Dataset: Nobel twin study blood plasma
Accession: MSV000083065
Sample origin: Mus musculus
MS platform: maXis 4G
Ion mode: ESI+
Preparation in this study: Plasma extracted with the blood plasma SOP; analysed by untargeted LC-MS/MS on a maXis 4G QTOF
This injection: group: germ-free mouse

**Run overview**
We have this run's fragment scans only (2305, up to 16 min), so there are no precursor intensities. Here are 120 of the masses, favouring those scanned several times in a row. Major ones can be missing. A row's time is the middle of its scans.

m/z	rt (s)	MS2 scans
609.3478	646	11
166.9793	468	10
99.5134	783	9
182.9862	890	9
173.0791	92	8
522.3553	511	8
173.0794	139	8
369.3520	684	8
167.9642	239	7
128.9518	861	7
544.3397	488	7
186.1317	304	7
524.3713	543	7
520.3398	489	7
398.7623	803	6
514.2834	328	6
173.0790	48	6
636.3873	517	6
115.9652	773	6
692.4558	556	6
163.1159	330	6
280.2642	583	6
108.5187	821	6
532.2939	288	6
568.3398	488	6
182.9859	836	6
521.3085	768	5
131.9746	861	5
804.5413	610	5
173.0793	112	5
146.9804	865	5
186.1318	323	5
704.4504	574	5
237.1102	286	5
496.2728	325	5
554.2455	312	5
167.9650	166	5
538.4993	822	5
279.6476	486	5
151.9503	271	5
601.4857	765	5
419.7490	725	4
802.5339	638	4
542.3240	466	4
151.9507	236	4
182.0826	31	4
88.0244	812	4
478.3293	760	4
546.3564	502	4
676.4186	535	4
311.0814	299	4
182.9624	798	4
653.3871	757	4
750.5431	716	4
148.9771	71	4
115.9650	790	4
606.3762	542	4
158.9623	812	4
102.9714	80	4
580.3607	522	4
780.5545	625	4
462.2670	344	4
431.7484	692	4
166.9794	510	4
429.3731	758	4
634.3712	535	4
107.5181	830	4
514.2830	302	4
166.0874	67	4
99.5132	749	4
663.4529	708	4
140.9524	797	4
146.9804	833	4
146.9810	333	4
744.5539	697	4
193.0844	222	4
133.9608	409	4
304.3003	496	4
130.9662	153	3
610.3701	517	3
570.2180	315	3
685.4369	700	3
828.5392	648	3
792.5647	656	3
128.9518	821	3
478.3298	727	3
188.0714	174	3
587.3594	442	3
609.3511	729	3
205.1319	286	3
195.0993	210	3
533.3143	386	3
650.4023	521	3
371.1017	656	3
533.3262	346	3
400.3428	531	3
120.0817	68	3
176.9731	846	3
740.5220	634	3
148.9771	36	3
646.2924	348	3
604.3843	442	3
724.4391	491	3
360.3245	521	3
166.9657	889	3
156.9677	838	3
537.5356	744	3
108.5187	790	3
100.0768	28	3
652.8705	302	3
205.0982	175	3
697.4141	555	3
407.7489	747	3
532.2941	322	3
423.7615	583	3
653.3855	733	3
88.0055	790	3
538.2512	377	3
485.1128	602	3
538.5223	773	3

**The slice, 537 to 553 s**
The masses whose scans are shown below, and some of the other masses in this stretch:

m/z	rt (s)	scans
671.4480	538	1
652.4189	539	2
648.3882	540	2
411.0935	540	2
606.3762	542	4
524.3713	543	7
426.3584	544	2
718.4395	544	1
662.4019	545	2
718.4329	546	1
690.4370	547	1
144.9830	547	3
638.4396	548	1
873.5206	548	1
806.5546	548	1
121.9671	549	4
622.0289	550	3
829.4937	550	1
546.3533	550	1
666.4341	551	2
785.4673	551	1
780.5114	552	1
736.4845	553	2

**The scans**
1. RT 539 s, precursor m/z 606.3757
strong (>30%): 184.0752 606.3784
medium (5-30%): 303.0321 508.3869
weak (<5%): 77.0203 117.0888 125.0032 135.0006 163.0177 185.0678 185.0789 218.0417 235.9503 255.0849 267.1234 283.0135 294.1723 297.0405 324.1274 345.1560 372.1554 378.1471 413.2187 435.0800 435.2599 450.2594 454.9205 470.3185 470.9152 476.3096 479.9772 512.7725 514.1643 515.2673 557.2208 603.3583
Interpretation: Tentative composition C30H57NO9P+. Estimated probability 0.75. Class: Glycerophospholipids.
Fragment ions:
- m/z 184.0752 C12H10NO+
- m/z 218.0417 C4H13NO7P+
- m/z 255.0849 C12H15O6+
- m/z 606.3784 C30H57NO9P+ precursor

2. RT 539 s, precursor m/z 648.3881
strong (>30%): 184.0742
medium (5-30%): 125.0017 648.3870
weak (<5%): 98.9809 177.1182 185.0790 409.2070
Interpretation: Tentatively the lipid PC 24:3;O2 (C32H58NO10P, [M+H]+). Estimated probability 0.54.
Fragment ions:
- m/z 184.0742 C5H15NO4P+
- m/z 648.3870 C32H59NO10P+ precursor

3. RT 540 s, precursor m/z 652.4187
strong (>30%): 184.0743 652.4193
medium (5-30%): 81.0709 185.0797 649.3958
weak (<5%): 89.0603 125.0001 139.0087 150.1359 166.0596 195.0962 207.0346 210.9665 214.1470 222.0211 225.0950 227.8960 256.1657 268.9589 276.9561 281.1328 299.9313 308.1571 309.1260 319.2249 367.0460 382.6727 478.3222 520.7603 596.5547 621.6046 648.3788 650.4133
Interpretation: Tentatively the lipid PS 26:0 (C32H62NO10P, [M+H]+). Estimated probability 0.58.
Fragment ions:
- m/z 89.0603 C4H9O2+
- m/z 125.0001 C2H6O4P+
- m/z 184.0743 C5H15NO4P+

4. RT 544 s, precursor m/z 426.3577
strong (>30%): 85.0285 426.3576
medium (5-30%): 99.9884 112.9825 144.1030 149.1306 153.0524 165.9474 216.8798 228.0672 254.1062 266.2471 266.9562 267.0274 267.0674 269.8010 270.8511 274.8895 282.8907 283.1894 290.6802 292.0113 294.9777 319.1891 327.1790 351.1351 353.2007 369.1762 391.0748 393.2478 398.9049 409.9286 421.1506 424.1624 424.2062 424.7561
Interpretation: Tentative composition C25H48NO4+.

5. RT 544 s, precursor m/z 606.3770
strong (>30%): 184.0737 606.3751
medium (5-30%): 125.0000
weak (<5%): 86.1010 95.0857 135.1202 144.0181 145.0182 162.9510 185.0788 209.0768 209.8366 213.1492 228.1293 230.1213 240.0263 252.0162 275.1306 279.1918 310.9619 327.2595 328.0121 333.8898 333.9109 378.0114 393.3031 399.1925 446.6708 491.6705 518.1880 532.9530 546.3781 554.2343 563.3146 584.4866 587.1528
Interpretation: Likely formula C30H56NO9P ([M+H]+, ion C30H57NO9P+). Estimated probability 0.75.
Fragment ions:
- m/z 125.0000 C2H6O4P+
- m/z 184.0737 C5H15NO4P+
- m/z 606.3751 C30H57NO9P+ precursor

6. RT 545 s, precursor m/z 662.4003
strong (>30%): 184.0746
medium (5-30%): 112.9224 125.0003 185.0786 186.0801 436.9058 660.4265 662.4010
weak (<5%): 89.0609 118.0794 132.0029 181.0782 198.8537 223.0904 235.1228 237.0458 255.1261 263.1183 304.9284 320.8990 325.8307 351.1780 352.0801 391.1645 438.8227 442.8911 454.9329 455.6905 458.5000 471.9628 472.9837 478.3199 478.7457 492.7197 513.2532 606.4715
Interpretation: Tentative composition C33H61NO10P+. A better scan would help confirm this.

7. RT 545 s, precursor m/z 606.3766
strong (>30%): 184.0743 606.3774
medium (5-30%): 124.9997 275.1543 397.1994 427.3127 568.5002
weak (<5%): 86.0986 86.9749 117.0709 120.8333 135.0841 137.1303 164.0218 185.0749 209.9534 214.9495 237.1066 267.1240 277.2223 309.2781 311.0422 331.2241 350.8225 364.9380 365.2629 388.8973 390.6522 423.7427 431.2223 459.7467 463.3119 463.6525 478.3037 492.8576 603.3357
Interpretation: Likely formula C30H56NO9P ([M+H]+, ion C30H57NO9P+). Estimated probability 0.82.
Fragment ions:
- m/z 124.9997 C2H6O4P+
- m/z 184.0743 C5H15NO4P+
- m/z 267.1240 C14H19O5+
- m/z 397.1994 C17H34O8P+
- m/z 606.3774 C30H57NO9P+ precursor

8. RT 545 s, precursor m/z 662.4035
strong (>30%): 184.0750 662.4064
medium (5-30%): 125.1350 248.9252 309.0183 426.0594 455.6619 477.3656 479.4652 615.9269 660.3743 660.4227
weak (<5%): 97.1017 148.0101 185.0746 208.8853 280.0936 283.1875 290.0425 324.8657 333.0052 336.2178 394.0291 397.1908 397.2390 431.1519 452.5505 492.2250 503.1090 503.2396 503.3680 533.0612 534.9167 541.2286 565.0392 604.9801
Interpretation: Tentative composition C33H61NO10P+. Estimated probability 0.59.
Fragment ions:
- m/z 184.0750 C12H10NO+
- m/z 336.2178 C19H30NO4+
- m/z 503.2396 C24H40O9P+ (C9H21NO lost)
- m/z 662.4064 C33H61NO10P+ precursor

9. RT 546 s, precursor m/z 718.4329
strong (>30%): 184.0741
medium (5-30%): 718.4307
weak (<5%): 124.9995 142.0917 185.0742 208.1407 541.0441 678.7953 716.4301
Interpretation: Tentatively the lipid PC 28:4;O3 (C36H64NO11P, [M+H]+). A better scan would help confirm this. Estimated probability 0.69.
Fragment ions:
- m/z 124.9995 C2H6O4P+
- m/z 184.0741 C5H15NO4P+
- m/z 718.4307 C36H65NO11P+ precursor

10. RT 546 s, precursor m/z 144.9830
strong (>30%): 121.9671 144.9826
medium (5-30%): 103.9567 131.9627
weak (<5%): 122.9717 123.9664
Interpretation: Tentative composition C5H2N2NaS+. The call may need more than this one scan. Some main peaks are unassigned, so the spectrum may be mixed.

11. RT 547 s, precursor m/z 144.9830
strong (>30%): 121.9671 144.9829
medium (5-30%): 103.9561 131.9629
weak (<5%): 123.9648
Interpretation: Tentative composition C5H2N2NaS+. The call may need more than this one scan. Some main peaks are unassigned, so the spectrum may be mixed.

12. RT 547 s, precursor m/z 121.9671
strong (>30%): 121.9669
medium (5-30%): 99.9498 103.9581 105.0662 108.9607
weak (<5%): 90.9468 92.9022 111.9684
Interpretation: Reads as inorganic or metal-containing ion. Estimated probability 0.65.

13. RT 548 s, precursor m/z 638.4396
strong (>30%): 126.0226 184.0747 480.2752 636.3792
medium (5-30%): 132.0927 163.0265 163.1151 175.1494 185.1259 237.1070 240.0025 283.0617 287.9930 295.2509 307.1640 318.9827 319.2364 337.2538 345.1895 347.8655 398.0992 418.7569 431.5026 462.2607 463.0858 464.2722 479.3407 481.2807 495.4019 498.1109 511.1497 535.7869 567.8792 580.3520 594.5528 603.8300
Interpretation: Tentative composition C32H65NO9P+.

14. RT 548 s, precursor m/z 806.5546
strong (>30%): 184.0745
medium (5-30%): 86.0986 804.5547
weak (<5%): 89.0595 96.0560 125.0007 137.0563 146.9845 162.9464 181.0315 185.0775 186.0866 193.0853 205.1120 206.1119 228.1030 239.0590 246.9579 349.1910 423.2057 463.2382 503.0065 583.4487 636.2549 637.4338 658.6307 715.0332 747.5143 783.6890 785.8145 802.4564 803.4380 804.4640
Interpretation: Tentative composition C42H81NO11P+.

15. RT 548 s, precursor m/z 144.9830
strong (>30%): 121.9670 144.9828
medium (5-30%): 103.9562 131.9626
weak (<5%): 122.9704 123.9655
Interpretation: Tentative composition C5H2N2NaS+. The call may need more than this one scan. Some main peaks are unassigned, so the spectrum may be mixed.

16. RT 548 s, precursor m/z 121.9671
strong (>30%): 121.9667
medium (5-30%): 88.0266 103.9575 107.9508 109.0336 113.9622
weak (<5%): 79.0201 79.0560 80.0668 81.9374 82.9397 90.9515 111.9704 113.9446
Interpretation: Reads as inorganic or metal-containing ion. Estimated probability 0.65.

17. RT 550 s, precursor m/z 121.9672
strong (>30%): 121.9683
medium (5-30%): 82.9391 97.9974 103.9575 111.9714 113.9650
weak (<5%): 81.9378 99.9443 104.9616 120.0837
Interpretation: Reads as inorganic or metal-containing ion. Estimated probability 0.80.

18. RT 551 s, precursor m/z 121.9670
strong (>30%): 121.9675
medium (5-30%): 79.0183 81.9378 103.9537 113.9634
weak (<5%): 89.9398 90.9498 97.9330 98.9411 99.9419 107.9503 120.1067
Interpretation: Reads as inorganic or metal-containing ion. Estimated probability 0.65.

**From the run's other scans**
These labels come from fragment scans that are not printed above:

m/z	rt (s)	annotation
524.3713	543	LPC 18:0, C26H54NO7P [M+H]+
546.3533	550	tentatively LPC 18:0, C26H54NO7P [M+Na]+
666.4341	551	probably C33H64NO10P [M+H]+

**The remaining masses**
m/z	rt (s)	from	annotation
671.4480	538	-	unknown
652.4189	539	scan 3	tentatively PS 26:0, C32H62NO10P [M+H]+
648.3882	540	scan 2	tentatively PC 24:3;O2, C32H58NO10P [M+H]+
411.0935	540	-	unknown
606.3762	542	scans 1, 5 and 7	probably C30H56NO9P [M+H]+
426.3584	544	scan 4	tentatively C25H48NO4+
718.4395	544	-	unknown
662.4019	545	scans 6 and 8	tentatively C33H61NO10P+
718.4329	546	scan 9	tentatively PC 28:4;O3, C36H64NO11P [M+H]+
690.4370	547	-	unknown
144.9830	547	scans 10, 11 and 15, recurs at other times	tentatively C5H2N2NaS+ (the spectrum may be mixed) (perhaps background, or a peak's tail)
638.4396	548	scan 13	tentatively C32H65NO9P+
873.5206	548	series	likely an ethoxylated polymer, in a series with steps of C2H4O
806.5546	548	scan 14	tentatively C42H81NO11P+
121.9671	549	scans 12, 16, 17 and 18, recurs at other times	probably an inorganic or metal-containing ion (perhaps background, or a peak's tail)
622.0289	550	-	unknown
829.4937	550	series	likely an ethoxylated polymer, in a series with steps of C2H4O
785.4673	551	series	likely an ethoxylated polymer, in a series with steps of C2H4O
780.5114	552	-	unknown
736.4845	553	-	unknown